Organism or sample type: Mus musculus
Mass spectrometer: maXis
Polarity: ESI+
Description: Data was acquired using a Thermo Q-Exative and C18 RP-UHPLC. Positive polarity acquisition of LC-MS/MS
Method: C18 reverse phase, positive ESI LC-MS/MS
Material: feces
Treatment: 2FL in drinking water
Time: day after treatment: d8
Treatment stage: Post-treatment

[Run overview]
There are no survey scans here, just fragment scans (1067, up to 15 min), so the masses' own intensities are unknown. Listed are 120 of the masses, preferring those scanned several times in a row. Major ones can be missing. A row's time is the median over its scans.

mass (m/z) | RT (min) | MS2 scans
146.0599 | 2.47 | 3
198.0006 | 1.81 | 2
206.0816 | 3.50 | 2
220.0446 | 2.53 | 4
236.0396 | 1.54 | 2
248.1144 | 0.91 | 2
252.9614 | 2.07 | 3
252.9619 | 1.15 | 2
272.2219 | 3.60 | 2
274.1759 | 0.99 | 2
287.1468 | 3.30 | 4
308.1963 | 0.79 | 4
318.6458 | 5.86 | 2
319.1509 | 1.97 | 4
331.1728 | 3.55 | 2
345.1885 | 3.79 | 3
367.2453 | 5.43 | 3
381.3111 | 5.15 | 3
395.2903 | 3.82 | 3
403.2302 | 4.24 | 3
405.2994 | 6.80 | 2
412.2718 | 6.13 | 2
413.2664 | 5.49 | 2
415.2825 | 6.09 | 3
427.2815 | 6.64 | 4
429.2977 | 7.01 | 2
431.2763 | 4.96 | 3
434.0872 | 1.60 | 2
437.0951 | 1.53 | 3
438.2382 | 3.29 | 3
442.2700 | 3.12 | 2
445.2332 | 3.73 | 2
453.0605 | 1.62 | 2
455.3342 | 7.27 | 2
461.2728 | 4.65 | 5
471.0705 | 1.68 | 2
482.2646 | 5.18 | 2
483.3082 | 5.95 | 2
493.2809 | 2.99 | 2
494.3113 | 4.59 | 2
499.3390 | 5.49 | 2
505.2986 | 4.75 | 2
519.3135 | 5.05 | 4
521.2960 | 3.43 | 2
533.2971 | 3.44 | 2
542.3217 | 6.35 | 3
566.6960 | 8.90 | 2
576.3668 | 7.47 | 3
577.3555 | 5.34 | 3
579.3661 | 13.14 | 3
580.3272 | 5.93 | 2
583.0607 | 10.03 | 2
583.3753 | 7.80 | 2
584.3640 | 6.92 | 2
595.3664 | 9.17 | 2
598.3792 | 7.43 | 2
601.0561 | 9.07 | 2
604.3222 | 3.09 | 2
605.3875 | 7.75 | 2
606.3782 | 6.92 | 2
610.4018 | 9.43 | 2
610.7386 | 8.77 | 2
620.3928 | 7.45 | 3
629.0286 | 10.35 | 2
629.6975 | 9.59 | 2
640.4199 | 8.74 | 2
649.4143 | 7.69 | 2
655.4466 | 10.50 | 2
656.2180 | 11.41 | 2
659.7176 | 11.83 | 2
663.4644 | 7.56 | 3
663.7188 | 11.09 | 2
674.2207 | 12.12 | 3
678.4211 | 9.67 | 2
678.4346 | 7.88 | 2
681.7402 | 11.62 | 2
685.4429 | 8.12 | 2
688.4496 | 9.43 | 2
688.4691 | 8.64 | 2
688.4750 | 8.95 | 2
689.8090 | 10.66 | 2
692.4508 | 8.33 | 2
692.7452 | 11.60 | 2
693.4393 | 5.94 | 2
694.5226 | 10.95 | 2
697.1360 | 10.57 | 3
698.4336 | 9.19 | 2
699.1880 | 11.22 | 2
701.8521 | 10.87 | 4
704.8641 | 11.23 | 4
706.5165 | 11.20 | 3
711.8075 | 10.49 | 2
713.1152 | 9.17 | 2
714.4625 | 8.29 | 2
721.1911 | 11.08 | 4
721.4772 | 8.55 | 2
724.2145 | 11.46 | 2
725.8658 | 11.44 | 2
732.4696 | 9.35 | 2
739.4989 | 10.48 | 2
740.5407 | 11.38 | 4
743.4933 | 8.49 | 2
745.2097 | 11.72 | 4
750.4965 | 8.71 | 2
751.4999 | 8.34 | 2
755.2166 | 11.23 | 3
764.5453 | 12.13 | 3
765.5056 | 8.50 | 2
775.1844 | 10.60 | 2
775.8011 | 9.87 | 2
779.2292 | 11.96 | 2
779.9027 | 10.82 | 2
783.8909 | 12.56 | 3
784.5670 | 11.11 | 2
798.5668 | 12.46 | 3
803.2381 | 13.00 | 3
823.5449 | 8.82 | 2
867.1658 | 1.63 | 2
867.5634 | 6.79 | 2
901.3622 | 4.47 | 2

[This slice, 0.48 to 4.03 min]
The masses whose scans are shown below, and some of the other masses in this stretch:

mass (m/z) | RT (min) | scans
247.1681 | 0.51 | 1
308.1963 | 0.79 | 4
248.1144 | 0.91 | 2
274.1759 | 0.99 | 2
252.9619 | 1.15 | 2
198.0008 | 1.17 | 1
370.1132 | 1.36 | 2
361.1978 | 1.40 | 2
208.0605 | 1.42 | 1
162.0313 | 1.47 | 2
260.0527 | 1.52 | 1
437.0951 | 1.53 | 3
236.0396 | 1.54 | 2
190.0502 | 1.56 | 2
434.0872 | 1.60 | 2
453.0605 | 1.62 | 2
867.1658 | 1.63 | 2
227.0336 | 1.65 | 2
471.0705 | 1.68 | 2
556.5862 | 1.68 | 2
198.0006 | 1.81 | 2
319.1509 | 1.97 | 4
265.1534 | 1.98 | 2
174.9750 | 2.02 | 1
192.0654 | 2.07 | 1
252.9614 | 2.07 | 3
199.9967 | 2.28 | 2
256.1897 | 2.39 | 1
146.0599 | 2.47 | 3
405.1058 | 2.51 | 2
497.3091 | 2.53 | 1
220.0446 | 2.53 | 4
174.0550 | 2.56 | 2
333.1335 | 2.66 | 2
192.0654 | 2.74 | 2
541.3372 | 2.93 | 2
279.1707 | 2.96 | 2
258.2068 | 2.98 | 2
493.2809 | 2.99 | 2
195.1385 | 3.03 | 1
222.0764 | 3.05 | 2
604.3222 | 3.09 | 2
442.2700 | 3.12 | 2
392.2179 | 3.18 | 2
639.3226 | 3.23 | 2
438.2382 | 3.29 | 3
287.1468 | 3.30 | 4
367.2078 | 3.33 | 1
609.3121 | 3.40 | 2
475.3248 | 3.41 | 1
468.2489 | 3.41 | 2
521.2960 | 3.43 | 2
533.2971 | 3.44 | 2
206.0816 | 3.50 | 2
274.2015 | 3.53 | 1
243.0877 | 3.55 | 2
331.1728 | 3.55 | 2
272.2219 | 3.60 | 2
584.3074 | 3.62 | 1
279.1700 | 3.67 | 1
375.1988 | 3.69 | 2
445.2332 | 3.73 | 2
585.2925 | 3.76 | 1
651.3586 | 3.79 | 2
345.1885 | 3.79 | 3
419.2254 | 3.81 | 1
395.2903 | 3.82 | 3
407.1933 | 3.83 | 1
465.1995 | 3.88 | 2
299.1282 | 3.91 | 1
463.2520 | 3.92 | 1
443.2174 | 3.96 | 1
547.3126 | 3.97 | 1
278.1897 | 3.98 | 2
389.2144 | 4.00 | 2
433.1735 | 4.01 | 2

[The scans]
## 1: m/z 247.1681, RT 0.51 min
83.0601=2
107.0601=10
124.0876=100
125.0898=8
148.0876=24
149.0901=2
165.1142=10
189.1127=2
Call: Tentative composition C12H19N6+. Confidence 0.74.
Annotated peaks:
107.0601 C6H7N2+
124.0876 C6H10N3+
148.0876 C8H10N3+
165.1142 C8H13N4+

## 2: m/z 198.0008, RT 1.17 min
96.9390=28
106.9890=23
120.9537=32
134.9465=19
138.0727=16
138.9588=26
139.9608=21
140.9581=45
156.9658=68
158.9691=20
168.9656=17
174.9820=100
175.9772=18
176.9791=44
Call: Reads as inorganic or metal-containing ion. This scan alone may not settle the call. Confidence 0.78.

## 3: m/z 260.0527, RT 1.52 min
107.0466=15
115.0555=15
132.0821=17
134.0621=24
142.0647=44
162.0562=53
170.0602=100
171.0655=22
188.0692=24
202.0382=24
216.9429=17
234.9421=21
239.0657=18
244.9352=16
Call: By mass alone: 132.0821 C9H10N+. No formula scored well. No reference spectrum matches.

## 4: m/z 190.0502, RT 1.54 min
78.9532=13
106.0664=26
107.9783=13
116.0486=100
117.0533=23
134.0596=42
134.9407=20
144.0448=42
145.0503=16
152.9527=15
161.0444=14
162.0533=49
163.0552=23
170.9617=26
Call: Likely formula C10H7NO3 ([M+H]+, ion C10H8NO3+).

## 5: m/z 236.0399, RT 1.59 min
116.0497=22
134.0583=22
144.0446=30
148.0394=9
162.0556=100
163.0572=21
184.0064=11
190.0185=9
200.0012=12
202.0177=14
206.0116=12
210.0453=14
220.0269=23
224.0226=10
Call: Ranked ion formulas (unconfirmed): C8H11FNO4S+, score 0.20. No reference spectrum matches.

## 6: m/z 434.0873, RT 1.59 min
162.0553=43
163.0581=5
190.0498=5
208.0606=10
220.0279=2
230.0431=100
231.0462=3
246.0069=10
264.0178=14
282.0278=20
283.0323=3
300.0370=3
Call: Ranked ion formulas (unconfirmed): C15H20N3O10S+, score 0.32. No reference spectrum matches.

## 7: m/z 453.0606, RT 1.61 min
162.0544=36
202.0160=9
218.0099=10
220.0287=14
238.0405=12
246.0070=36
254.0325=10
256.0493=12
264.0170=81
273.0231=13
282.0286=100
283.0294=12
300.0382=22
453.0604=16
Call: Ranked ion formulas (unconfirmed): C18H17N2O10S+, score 0.12. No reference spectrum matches.

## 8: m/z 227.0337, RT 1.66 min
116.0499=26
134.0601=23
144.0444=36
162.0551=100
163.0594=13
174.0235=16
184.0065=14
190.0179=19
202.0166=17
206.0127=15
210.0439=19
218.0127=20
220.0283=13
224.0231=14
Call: No formula scored well. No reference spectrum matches.

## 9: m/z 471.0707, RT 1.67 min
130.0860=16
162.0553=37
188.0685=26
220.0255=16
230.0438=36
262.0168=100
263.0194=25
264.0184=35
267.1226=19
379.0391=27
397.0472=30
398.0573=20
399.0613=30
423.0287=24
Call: Ranked ion formulas (unconfirmed): C18H19N2O11S+, score 0.56. If right, neutral C18H18N2O11S, [M+H]+. If C18H19N2O11S+: assigned ions: 379.0391 C15H11N2O10+, 264.0184 C8H10NO7S+, 262.0168 C12H8NO4S+, 230.0438 C12H8NO4+, 220.0255 C10H6NO5+, 162.0553 C9H8NO2+, 130.0860 C6H12NO2+. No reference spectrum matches.

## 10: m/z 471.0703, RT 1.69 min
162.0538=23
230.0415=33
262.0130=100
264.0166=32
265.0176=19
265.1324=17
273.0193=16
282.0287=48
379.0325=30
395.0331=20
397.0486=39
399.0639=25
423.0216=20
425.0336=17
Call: Ranked ion formulas (unconfirmed): C18H19N2O11S+, score 0.44. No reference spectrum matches.

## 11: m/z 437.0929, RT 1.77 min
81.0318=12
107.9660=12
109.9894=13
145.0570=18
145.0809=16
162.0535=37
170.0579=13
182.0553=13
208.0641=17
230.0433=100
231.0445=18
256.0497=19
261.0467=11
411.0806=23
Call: Tentative composition C20H18N2NaO8+. This scan alone may not settle the call. Confidence 0.60.
Annotated peaks:
81.0318 C3H6NaO+
162.0535 C7H9NNaO2+
170.0579 C9H9NNaO+

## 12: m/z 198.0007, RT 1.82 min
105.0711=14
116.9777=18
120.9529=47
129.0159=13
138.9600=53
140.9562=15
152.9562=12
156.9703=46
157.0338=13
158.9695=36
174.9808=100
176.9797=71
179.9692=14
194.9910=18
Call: Reads as inorganic or metal-containing ion. This scan alone may not settle the call. Confidence 0.78.

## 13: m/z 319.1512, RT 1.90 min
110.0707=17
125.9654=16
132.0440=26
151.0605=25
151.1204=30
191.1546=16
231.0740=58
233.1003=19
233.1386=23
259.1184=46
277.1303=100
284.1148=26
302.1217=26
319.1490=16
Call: Tentative composition C14H19N6O3+. This scan alone may not settle the call. Confidence 0.73.
Annotated peaks:
110.0707 C5H8N3+
132.0440 C8H6NO+
151.0605 C6H7N4O+
191.1546 C12H19N2+
233.1386 C12H17N4O+
259.1184 C13H15N4O2+
277.1303 C13H17N4O3+
284.1148 C14H14N5O2+
319.1490 precursor

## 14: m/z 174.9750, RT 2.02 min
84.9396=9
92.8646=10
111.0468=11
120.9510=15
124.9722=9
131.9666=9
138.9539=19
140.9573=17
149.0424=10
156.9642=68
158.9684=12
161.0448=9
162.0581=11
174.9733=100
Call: Mass differences fit H2O to 156.9642, 2 H2O to 138.9539. No formula scored well. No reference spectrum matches.

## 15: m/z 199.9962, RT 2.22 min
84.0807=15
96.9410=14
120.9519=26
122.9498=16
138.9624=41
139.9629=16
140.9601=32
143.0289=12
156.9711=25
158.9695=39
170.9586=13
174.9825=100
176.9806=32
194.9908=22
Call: Reads as inorganic or metal-containing ion. This scan alone may not settle the call. Confidence 0.77.

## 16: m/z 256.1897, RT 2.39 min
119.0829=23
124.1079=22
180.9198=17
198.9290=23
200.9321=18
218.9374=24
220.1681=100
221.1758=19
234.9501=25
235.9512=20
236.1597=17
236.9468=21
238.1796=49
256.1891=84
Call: Tentative composition C14H26NO3+. Much of the strong signal is not assigned to this ion.

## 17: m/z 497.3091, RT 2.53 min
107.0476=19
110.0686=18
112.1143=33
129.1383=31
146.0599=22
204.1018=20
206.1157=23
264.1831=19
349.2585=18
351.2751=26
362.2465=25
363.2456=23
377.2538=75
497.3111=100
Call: By mass alone: 129.1383 C7H17N2+. No formula scored well. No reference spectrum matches.

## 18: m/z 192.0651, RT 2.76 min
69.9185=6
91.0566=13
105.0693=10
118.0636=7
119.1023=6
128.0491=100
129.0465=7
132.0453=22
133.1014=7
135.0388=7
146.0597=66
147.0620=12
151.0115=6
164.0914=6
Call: Likely formula C10H9NO3 ([M+H]+, ion C10H10NO3+). This scan alone may not settle the call. Confidence 0.84.
Annotated peaks:
105.0693 C8H9+
128.0491 C9H6N+
132.0453 C8H6NO+
146.0597 C9H8NO+

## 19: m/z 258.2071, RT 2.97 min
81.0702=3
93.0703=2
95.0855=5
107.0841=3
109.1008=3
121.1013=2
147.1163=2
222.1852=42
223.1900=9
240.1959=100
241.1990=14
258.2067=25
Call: Likely formula C14H27NO3 ([M+H]+, ion C14H28NO3+). Confidence 0.93.
Possible structures for C14H27NO3 [M+H]+ (probability):
CC1NC(CCCCCCCC(=O)O)CCC1O, p=0.12
none of these, p=0.88
Annotated peaks:
95.0855 C7H11+
222.1852 C14H24NO+
240.1959 C14H26NO2+
258.2067 precursor

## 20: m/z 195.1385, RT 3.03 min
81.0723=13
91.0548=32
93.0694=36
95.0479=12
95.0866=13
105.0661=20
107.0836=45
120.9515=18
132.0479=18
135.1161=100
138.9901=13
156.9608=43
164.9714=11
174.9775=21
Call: Likely formula C12H18O2 ([M+H]+, ion C12H19O2+). Much of the strong signal is not assigned to this ion.

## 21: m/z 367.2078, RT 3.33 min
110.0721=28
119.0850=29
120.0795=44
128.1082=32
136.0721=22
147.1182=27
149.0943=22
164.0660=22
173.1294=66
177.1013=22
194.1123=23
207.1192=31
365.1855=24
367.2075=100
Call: By mass alone: 128.1082 C7H14NO+. No formula scored well. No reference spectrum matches.

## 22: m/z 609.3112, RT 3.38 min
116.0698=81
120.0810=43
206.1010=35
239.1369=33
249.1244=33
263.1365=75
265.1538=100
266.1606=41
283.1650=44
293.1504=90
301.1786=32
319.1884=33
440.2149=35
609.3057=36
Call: Likely formula C29H44N4O10 ([M+H]+, ion C29H45N4O10+). This scan alone may not settle the call. Confidence 0.85.
Annotated peaks:
116.0698 C5H10NO2+
120.0810 C8H10N+
249.1244 C13H17N2O3+
265.1538 C14H21N2O3+
266.1606 C11H24NO6+
283.1650 C14H23N2O4+
293.1504 C15H21N2O4+
301.1786 C19H25O3+
609.3057 precursor

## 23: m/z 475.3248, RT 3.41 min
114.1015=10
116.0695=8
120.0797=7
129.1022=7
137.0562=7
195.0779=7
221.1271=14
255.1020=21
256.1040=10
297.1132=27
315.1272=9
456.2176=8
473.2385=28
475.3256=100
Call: By mass alone: 116.0695 C5H10NO2+, 114.1015 C5H12N3+. No formula scored well. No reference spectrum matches.

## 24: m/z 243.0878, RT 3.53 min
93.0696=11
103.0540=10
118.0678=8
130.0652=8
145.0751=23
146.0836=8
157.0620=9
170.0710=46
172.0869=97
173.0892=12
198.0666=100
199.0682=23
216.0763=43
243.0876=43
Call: Formula C12H10N4O2, ion [M+H]+. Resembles lumichrome ([nH]1c(=O)[nH]c2nc3cc(C)c(C)cc3nc2c1=O) but not peak for peak; possibly an isomer.
Annotated peaks:
103.0540 C8H7+
130.0652 C9H8N+
145.0751 C9H9N2+
170.0710 C10H8N3+
172.0869 C10H10N3+
198.0666 C11H8N3O+
216.0763 C11H10N3O2+
243.0876 precursor

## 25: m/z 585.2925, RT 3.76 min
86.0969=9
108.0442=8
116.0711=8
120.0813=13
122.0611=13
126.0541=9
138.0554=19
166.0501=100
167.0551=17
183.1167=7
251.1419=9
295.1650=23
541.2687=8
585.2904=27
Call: By mass alone: 122.0611 C7H8NO+, 120.0813 C8H10N+, 116.0711 C5H10NO2+, 86.0969 C5H12N+. No formula scored well. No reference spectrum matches.

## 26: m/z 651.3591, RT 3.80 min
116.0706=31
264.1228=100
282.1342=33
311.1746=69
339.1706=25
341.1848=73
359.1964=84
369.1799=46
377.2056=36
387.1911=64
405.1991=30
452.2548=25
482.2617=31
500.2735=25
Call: Likely formula C32H50N4O10 ([M+H]+, ion C32H51N4O10+). Confidence 0.94. Likely class: Carboxylic acids and derivatives.
Possible structures for C32H50N4O10 [M+H]+ (probability):
CC(C)CC(NC(=O)C(Cc1ccccc1)NCC(=O)C(O)C(O)C(O)CO)C(=O)NC(CC(C)C)C(=O)N1CCCC1C(=O)O (in silico), p=0.18
none of these, p=0.82
Annotated peaks:
116.0706 C5H10NO2+
264.1228 C14H18NO4+
282.1342 C14H20NO5+
311.1746 C19H23N2O2+
339.1706 C20H23N2O3+
341.1848 C20H25N2O3+
359.1964 C20H27N2O4+
369.1799 C21H25N2O4+
387.1911 C21H27N2O5+
500.2735 C27H38N3O6+

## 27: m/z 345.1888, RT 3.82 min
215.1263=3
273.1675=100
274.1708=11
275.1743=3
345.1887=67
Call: Likely formula C15H30O7 ([M+Na]+, ion C15H30NaO7+). Confidence 0.98.
Possible structures for C15H30O7 [M+Na]+ (probability):
CC(O)COC(C)COC(C)COC(C)COCCC(=O)O, p=0.22
CC(O)COC(C)COC(C)COC(C)COC(C)C(=O)O (in silico), p=0.12
CCCCOCCOCCOCCOCCOCCC(=O)O, p=0.07
none of these, p=0.59

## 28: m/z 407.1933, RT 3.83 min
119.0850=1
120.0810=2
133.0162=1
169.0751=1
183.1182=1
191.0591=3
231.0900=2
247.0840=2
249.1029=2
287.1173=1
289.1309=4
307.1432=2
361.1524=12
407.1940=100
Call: Tentative composition C22H28N2NaO4+. This scan alone may not settle the call. Confidence 0.76.
Annotated peaks:
119.0850 C9H11+
120.0810 C8H10N+
169.0751 C11H9N2+
183.1182 C14H15+
231.0900 C14H12N2Na+
247.0840 C14H12N2NaO+
249.1029 C16H13N2O+
289.1309 C17H18N2NaO+
361.1524 C20H22N2NaO3+
407.1940 precursor

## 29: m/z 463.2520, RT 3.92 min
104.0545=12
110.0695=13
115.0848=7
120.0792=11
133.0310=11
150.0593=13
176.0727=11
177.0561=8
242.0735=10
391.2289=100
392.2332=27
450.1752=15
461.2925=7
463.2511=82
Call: No formula scored well. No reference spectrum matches.

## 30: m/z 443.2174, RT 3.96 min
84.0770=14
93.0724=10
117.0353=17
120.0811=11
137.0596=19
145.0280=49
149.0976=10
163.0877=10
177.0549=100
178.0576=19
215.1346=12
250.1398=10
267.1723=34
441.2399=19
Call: Tentative composition C24H31N2O6+. Confidence 0.55.
Annotated peaks:
120.0811 C8H10N+
137.0596 C8H9O2+
145.0280 C9H5O2+
163.0877 C9H11N2O+
177.0549 C10H9O3+

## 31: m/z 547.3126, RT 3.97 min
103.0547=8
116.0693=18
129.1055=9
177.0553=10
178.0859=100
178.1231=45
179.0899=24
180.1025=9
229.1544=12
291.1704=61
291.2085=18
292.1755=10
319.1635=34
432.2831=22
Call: Likely formula C28H42N4O7 ([M+H]+, ion C28H43N4O7+). This scan alone may not settle the call. Confidence 0.88.
Annotated peaks:
103.0547 C8H7+
177.0553 C10H9O3+
178.0859 C10H12NO2+
178.1231 C11H16NO+
180.1025 C10H14NO2+
229.1544 C11H21N2O3+
291.1704 C16H23N2O3+

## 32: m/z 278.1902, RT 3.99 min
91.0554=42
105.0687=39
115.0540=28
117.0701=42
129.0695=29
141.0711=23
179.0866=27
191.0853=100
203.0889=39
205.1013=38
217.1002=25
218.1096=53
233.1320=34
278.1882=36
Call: The ion is C20H24N+. Confidence 1.00. Likely class: Dibenzocycloheptenes.
Annotated peaks:
91.0554 C7H7+
105.0687 C8H9+
115.0540 C9H7+
117.0701 C9H9+
129.0695 C10H9+
141.0711 C11H9+
179.0866 C14H11+
191.0853 C15H11+
205.1013 C16H13+
233.1320 C18H17+
278.1882 precursor

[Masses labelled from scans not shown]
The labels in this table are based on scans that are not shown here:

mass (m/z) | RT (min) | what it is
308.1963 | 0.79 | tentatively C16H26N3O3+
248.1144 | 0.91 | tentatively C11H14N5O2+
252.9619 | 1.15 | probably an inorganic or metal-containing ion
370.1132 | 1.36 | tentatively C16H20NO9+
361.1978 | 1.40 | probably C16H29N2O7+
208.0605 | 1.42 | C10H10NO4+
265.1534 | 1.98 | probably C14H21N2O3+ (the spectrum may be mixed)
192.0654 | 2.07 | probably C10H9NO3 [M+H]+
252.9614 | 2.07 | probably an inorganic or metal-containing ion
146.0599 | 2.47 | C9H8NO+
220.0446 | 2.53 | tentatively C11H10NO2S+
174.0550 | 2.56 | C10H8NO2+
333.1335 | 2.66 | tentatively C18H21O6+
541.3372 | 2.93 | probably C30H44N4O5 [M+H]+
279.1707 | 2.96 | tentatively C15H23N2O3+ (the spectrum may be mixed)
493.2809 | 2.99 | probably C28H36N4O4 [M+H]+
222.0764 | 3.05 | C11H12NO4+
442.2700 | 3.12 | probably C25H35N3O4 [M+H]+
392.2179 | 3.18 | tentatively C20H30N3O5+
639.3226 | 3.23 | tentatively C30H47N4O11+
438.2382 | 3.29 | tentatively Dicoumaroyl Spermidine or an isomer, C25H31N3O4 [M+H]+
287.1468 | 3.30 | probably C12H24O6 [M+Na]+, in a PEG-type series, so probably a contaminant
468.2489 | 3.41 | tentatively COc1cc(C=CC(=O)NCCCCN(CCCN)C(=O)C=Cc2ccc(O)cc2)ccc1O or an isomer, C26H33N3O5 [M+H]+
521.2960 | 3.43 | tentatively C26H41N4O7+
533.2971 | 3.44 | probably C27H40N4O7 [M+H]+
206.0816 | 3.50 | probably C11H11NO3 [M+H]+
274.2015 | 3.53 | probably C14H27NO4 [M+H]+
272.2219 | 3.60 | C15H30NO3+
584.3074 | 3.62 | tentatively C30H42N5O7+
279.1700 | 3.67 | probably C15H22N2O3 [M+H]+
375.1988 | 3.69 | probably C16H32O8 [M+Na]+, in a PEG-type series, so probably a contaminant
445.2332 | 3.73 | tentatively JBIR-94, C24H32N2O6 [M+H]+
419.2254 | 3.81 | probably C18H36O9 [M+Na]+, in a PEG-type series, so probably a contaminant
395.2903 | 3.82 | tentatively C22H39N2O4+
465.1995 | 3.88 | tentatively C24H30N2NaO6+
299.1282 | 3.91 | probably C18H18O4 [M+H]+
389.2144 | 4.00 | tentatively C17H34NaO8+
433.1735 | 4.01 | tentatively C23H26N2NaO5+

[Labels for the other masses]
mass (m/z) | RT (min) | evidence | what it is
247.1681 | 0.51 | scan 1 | tentatively C12H19N6+
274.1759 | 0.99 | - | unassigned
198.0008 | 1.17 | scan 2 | probably an inorganic or metal-containing ion
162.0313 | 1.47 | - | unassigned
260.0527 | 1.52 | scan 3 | unassigned
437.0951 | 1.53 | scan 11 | tentatively C20H18N2NaO8+
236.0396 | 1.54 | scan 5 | unassigned
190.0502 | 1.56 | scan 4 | probably C10H7NO3 [M+H]+
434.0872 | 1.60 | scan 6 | unassigned
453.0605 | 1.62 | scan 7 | unassigned
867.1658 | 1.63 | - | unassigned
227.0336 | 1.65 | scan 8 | unassigned
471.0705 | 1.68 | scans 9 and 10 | unassigned
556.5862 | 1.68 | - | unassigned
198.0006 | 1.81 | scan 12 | probably an inorganic or metal-containing ion
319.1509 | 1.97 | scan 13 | tentatively C14H19N6O3+
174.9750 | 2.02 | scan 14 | unassigned
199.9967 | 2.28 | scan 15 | probably an inorganic or metal-containing ion
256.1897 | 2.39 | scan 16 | tentatively C14H26NO3+ (the spectrum may be mixed)
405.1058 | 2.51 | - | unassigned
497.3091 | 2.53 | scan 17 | unassigned
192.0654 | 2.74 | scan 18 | probably C10H9NO3 [M+H]+
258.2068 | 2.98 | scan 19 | probably C14H27NO3 [M+H]+
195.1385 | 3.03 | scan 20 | probably C12H18O2 [M+H]+ (the spectrum may be mixed)
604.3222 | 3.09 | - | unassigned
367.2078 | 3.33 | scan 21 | unassigned
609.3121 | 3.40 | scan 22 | probably C29H44N4O10 [M+H]+
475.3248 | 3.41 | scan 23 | unassigned
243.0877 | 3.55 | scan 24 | tentatively lumichrome or an isomer, C12H10N4O2 [M+H]+
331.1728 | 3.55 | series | likely a PEG-type polymer or detergent, in a series 44.026 Da apart in neutral mass
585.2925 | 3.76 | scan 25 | unassigned
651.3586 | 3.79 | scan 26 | probably C32H50N4O10 [M+H]+
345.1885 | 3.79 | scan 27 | probably C15H30O7 [M+Na]+
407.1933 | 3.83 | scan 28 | tentatively C22H28N2NaO4+
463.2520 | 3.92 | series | likely a PEG-type polymer or detergent, in a series 44.026 Da apart in neutral mass
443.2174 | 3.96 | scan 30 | tentatively C24H31N2O6+
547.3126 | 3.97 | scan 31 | probably C28H42N4O7 [M+H]+
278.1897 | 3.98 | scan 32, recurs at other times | C20H24N+ (perhaps background, or a peak's tail)